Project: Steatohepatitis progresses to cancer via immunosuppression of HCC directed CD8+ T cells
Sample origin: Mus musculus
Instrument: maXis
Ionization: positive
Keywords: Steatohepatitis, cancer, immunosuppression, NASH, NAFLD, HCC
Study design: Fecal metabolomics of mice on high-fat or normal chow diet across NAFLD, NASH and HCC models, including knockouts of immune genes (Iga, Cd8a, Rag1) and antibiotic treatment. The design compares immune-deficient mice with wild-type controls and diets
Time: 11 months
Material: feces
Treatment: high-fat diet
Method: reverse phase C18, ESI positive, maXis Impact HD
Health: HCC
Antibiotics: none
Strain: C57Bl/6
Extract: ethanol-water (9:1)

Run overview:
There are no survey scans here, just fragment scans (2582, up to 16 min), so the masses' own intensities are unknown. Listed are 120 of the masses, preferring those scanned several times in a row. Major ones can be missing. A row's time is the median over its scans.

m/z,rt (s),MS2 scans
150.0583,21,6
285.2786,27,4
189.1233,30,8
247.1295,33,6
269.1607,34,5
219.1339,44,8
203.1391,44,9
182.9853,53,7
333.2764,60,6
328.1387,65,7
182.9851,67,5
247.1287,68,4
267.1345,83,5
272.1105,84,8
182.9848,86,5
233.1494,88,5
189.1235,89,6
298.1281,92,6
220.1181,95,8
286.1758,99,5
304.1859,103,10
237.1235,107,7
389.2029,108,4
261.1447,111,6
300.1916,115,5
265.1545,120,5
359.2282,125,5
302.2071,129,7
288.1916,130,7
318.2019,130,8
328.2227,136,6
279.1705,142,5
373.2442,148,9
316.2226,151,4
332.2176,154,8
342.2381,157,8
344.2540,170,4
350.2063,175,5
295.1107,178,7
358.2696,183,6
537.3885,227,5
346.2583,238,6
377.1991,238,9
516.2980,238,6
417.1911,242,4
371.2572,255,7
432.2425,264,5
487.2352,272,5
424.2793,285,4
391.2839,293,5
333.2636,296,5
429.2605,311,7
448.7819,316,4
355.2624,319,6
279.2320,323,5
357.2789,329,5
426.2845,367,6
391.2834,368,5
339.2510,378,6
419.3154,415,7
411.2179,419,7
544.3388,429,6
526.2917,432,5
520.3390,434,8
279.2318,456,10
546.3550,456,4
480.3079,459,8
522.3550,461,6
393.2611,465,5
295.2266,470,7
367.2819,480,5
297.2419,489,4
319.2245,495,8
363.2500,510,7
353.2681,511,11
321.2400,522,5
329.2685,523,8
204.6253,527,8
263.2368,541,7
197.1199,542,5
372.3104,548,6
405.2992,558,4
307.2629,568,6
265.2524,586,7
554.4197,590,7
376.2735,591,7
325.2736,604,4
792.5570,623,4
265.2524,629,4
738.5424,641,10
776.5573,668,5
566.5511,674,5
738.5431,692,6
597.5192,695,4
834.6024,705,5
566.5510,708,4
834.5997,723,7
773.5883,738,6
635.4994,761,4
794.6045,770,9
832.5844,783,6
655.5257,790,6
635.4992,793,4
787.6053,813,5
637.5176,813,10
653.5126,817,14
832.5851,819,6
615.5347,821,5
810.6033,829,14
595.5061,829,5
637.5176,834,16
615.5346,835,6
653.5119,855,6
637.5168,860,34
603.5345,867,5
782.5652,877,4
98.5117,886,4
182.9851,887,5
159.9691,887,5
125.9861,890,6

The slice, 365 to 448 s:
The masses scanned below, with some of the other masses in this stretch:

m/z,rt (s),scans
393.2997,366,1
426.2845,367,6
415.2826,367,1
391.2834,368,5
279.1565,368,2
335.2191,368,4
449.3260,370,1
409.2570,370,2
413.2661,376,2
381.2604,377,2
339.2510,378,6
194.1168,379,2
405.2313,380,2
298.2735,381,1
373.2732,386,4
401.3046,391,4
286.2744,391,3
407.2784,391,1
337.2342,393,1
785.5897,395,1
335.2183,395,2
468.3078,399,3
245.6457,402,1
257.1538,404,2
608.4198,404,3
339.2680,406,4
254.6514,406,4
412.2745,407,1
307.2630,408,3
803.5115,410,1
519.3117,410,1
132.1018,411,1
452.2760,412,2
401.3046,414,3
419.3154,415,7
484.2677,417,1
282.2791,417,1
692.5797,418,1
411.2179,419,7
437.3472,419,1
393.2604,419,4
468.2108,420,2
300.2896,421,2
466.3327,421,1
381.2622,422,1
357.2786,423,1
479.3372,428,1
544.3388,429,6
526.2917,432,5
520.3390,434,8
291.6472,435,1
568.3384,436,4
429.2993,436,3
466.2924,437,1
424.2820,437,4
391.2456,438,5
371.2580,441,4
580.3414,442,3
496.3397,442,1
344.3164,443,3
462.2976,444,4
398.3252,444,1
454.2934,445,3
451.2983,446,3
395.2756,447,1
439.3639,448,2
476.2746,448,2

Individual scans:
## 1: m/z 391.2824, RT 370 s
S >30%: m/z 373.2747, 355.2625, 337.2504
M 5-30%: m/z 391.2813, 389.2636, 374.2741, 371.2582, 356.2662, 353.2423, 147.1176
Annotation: The ion is C24H39O4+. (p = 0.94).
Peaks: 147.1176 = C11H15+; 355.2625 = C24H35O2+ (loss of 2 H2O); 373.2747 = C24H37O3+ (loss of H2O); 391.2813 = C24H39O4+ precursor

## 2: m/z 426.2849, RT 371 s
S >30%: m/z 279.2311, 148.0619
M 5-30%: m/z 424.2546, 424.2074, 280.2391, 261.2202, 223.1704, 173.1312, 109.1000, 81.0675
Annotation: The ion is C23H40NO6+. (p = 0.91).
Peaks: 261.2202 = C18H29O+; 279.2311 = C18H31O2+

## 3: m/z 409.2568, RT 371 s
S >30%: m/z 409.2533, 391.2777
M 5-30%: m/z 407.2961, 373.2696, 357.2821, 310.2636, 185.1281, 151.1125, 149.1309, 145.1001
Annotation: Not annotated.

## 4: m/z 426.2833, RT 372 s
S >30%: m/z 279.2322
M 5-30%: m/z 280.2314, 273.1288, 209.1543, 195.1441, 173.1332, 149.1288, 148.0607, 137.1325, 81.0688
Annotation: C23H40NO6+; most likely C23H39NO6 as [M+H]+. No structure assigned. This scan alone may not settle the call. (p = 0.79).
Peaks: 81.0688 = C6H9+; 137.1325 = C10H17+; 148.0607 = C5H10NO4+; 173.1332 = C13H17+; 209.1543 = C13H21O2+; 279.2322 = C18H31O2+

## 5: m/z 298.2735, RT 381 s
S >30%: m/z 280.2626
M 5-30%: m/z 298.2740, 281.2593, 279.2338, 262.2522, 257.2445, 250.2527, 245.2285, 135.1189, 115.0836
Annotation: The ion is C18H36NO2+. (p = 1.00).
Peaks: 250.2527 = C17H32N+ (loss of CH4O2); 262.2522 = C18H32N+ (loss of 2 H2O); 280.2626 = C18H34NO+ (loss of H2O); 298.2740 = C18H36NO2+ precursor

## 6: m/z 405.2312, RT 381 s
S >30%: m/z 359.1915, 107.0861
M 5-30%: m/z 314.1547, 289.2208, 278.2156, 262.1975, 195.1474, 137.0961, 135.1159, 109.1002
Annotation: By mass alone: 137.0961 C9H13O+, 107.0861 C8H11+.

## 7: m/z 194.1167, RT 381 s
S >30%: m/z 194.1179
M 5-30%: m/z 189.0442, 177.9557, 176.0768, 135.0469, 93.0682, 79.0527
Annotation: Best ion formula, uncertain: C11H16NO2+. This scan alone may not settle the call.

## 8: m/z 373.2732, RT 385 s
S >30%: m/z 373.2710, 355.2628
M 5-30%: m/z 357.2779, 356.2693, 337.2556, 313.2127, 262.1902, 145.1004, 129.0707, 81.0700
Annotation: The ion is C24H37O3+. (p = 1.00).
Peaks: 81.0700 = C6H9+; 129.0707 = C10H9+; 145.1004 = C11H13+; 355.2628 = C24H35O2+ (loss of H2O); 356.2693 = C24H36O2+•; 373.2710 = C24H37O3+ precursor

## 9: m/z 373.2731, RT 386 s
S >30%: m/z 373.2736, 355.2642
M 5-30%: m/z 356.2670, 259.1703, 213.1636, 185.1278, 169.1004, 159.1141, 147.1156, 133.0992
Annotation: The ion is C24H37O3+. (p = 1.00). Class: Steroids and steroid derivatives.
Peaks: 169.1004 = C13H13+; 213.1636 = C16H21+; 355.2642 = C24H35O2+ (loss of H2O); 373.2736 = C24H37O3+ precursor

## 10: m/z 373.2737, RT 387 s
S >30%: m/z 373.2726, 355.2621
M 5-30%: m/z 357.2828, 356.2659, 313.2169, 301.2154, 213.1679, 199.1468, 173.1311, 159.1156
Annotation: The ion is C24H37O3+. (p = 0.99). Class: Steroids and steroid derivatives.
Peaks: 301.2154 = C20H29O2+ (loss of C4H8O); 313.2169 = C21H29O2+ (loss of C3H8O); 355.2621 = C24H35O2+ (loss of H2O); 373.2726 = C24H37O3+ precursor

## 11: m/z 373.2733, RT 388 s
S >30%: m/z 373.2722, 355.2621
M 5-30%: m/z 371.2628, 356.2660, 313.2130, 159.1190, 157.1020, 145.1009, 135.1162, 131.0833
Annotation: The ion is C24H37O3+. (p = 1.00).
Peaks: 135.1162 = C10H15+; 145.1009 = C11H13+; 157.1020 = C12H13+; 355.2621 = C24H35O2+ (loss of H2O); 373.2722 = C24H37O3+ precursor

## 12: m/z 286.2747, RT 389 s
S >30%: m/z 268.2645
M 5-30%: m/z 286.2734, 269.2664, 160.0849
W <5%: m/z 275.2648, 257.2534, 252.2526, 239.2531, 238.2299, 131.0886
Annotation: The ion is C17H36NO2+. This scan alone may not settle the call.

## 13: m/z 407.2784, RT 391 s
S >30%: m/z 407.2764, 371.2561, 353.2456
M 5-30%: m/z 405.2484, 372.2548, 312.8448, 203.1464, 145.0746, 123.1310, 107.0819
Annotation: By mass alone: 107.0819 C3H11N2O2+.

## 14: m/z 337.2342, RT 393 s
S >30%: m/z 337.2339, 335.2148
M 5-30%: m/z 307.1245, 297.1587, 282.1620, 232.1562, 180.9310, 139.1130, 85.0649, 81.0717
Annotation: Best ion formula, uncertain: C18H34NaO4+. This ion alone may not settle the call.

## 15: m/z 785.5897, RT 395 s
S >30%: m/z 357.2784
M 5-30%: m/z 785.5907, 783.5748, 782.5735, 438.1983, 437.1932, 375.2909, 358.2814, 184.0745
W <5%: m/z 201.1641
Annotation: Best ion formula, uncertain: C48H81O8+. (p = 0.61).
Peaks: 201.1641 = C15H21+; 357.2784 = C24H37O2+; 785.5907 = C48H81O8+ precursor

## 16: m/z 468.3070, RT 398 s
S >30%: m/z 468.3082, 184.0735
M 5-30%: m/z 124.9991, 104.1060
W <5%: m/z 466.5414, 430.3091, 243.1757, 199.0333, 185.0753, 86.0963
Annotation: Fragments are those of a lysophosphatidylcholine. Mass fits LPC 14:0, C22H46NO7P, as [M+H]+. The spectrum gives chain length, not branching or attachment site.
Peaks: 104.1060 = C5H14NO+; 124.9991 = C2H6O4P+; 184.0735 = C5H15NO4P+; 468.3082 = C22H47NO7P+ precursor

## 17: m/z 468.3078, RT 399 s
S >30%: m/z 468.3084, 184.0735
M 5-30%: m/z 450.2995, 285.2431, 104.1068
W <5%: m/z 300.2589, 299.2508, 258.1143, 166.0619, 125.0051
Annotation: Fragments are those of a lysophosphatidylcholine. Mass fits LPC 14:0, C22H46NO7P, as [M+H]+. Branching and the place of the chain on the backbone are not determined.
Peaks: 104.1068 = C5H14NO+; 184.0735 = C5H15NO4P+; 285.2431 = C17H33O3+; 468.3084 = C22H47NO7P+ precursor

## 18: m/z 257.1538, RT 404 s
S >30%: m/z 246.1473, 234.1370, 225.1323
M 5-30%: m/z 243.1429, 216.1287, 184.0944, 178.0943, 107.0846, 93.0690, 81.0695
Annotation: By mass alone: 81.0695 C6H9+.

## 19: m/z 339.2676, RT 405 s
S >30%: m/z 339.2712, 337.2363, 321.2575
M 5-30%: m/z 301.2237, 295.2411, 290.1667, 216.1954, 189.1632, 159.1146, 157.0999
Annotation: Mass differences fit H2O to 321.2575.

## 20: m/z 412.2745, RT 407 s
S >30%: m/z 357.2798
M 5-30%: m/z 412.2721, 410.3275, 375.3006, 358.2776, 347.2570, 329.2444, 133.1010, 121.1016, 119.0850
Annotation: By mass alone: 133.1010 C10H13+, 121.1016 C9H13+, 119.0850 C9H11+.

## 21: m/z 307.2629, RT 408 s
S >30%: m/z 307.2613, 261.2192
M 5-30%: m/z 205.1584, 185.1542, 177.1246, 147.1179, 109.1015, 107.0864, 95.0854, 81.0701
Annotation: The ion is C20H35O2+.

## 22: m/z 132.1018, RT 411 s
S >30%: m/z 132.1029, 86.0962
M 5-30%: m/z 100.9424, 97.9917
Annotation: C6H14NO2+; most likely C6H13NO2 as [M+H]+. No structure assigned. (p = 0.97).
Peaks: 86.0962 = C5H12N+ (loss of CH2O2); 132.1029 = C6H14NO2+ precursor

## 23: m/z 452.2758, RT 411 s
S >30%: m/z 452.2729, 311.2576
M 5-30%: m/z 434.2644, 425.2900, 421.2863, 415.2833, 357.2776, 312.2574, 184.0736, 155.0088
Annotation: The ion is best explained as C21H43NO7P+.
Peaks: 184.0736 = C5H15NO4P+; 311.2576 = C19H35O3+; 452.2729 = C21H43NO7P+ precursor

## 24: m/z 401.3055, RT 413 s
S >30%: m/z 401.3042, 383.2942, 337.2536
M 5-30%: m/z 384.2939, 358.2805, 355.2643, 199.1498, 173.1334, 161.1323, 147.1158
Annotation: The ion is C26H41O3+. (p = 0.95).
Peaks: 147.1158 = C11H15+; 161.1323 = C12H17+; 337.2536 = C24H33O+; 383.2942 = C26H39O2+ (loss of H2O); 401.3042 = C26H41O3+ precursor

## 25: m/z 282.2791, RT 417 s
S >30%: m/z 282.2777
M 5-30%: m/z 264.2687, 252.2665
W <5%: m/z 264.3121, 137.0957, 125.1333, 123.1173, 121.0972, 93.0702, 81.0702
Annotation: The ion is C18H36NO+.

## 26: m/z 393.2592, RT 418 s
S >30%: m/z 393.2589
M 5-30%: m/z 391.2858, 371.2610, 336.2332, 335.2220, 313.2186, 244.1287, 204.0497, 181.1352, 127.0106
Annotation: Best ion formula, uncertain: C21H38NaO5+. This scan alone may not settle the call.

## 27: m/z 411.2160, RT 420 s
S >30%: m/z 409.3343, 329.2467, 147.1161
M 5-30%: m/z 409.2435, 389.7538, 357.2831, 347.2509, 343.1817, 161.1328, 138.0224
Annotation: Best ion formula, uncertain: C20H36NaO5S+. This scan alone may not settle the call.

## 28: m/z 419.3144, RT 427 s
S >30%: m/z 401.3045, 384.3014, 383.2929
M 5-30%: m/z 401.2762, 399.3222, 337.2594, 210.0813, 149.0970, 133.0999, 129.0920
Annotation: The ion is C26H43O4+.

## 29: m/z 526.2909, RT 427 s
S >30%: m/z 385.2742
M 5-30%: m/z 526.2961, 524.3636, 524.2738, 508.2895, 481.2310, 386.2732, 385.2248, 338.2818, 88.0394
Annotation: [M+H]+ of LPE 22:6, C27H44NO7P (rule-based lipid annotation).
Peaks: 88.0394 = C3H6NO2+; 385.2248 = C23H31NO4+•; 385.2742 = C25H37O3+; 526.2961 = C27H45NO7P+ precursor

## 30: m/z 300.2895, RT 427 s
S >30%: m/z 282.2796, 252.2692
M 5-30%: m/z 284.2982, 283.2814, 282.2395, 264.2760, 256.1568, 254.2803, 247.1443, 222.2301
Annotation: The ion is C18H38NO2+. (p = 1.00).
Peaks: 252.2692 = C17H34N+ (loss of CH4O2); 282.2796 = C18H36NO+ (loss of H2O)

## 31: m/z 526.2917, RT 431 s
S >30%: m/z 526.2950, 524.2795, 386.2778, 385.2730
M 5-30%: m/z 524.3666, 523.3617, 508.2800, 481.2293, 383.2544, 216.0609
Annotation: Fragments are those of a lysophosphatidylethanolamine. Mass fits LPE 22:6, C27H44NO7P, as [M+H]+. The chain is known only by its carbons and double bonds.
Peaks: 383.2544 = C18H40O6P+; 385.2730 = C25H37O3+; 508.2800 = C27H43NO6P+ (loss of H2O); 526.2950 = C27H45NO7P+ precursor

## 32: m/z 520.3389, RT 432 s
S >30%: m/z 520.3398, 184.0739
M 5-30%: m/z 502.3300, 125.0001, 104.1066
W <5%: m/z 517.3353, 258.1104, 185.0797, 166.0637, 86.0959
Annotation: Lipid: LPC 18:2 (C26H50NO7P, [M+H]+).
Peaks: 86.0959 = C5H12N+; 104.1066 = C5H14NO+; 125.0001 = C2H6O4P+; 184.0739 = C5H15NO4P+; 502.3300 = C26H49NO6P+ (loss of H2O); 520.3398 = C26H51NO7P+ precursor

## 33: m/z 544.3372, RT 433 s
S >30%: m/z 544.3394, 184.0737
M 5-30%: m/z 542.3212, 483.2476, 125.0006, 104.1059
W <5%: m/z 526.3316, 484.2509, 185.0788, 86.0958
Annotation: Lipid: LPC 20:4 (C28H50NO7P, [M+H]+).
Peaks: 104.1059 = C5H14NO+; 125.0006 = C2H6O4P+; 184.0737 = C5H15NO4P+; 544.3394 = C28H51NO7P+ precursor

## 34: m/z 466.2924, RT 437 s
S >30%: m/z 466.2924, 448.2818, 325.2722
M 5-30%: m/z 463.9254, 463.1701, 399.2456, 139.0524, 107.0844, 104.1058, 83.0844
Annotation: Best ion formula, uncertain: C22H45NO7P+.

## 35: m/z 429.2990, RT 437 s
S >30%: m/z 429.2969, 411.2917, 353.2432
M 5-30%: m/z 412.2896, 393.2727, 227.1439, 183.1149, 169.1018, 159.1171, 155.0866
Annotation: By mass alone: 159.1171 C12H15+.

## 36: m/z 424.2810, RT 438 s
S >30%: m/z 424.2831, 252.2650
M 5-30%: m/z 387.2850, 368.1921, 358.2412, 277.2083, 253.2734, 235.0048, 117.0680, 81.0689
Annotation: Best ion formula, uncertain: C20H43NO6P+. This scan alone may not settle the call.

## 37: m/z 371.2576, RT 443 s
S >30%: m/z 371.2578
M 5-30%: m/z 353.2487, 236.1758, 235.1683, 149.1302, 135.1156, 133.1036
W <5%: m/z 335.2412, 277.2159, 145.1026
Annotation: The ion is C24H35O3+. This scan alone may not settle the call.

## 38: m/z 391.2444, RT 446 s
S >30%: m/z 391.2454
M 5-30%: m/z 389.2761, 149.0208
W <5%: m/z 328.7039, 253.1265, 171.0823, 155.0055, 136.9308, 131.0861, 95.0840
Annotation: Tentatively Carboprost, CCCCCC(C)(O)C=CC1C(O)CC(O)C1CC=CCCCC(=O)O (C21H36O5, [M+Na]+).

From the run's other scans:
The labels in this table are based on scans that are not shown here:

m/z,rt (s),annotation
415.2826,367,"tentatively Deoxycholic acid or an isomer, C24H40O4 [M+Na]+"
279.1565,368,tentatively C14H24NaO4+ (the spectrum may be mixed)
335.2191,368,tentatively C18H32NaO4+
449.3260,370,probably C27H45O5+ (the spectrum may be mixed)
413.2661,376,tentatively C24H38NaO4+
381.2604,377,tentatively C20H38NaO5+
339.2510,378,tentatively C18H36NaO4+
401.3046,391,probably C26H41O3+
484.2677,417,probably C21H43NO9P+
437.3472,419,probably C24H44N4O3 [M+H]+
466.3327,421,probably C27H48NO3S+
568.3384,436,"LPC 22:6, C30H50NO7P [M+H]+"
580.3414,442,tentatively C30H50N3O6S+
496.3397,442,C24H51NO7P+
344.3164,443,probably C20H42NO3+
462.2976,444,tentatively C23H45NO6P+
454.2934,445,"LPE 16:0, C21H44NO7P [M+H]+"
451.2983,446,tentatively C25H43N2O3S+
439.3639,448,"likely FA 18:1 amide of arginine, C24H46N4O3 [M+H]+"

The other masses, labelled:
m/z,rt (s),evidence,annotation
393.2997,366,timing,probably [M+H]+ of the molecule that gives 415.2826 (tentatively Deoxycholic acid or an isomer)
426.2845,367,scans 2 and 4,probably C23H39NO6 [M+H]+
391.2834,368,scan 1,C24H39O4+
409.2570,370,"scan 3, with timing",probably [M+H-NH3]+ of the molecule that gives 426.2845 (C23H39NO6)
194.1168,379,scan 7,tentatively C11H16NO2+
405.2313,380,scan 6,not assigned
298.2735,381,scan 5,C18H36NO2+
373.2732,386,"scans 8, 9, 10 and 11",C24H37O3+
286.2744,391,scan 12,probably C17H36NO2+
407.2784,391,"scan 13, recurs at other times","not assigned (perhaps background, or a peak's tail)"
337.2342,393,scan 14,tentatively C18H34NaO4+
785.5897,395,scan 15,tentatively C48H81O8+
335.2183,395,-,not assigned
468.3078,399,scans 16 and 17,"LPC 14:0, C22H46NO7P [M+H]+"
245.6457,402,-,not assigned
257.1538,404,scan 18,not assigned
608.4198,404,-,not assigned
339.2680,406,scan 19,not assigned
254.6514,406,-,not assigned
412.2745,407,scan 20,not assigned
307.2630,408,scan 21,probably C20H35O2+
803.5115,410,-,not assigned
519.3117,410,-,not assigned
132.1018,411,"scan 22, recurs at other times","probably C6H13NO2 [M+H]+ (perhaps background, or a peak's tail)"
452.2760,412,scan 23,C21H43NO7P+
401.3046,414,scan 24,C26H41O3+
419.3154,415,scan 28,probably C26H43O4+
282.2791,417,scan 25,probably C18H36NO+
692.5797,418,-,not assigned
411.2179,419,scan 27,tentatively C20H36NaO5S+
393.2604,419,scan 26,tentatively C21H38NaO5+
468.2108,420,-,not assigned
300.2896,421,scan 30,C18H38NO2+
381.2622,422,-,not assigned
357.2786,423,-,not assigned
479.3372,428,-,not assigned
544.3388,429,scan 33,"LPC 20:4, C28H50NO7P [M+H]+"
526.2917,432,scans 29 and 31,"LPE 22:6, C27H44NO7P [M+H]+"
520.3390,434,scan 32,"LPC 18:2, C26H50NO7P [M+H]+"
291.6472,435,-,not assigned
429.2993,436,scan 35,not assigned
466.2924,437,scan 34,tentatively C22H45NO7P+
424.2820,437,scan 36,tentatively C20H43NO6P+
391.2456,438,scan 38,"tentatively Carboprost, C21H36O5 [M+Na]+"
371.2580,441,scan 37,probably C24H35O3+
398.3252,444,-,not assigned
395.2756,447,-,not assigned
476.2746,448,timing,probably [M+Na]+ of the molecule that gives 454.2934 (LPE 16:0)

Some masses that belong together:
- At 367 s, 2 masses probably come from one molecule, C23H39NO6: 426.2845 [M+H]+ and 409.2570 [M+H-NH3]+.
- At 367 s, 2 masses probably come from one molecule, tentatively Deoxycholic acid or an isomer (C24H40O4): 415.2826 [M+Na]+ and 393.2997 [M+H]+.
- At 445 s, 2 masses probably come from one molecule, LPE 16:0 (C21H44NO7P): 454.2934 [M+H]+ and 476.2746 [M+Na]+.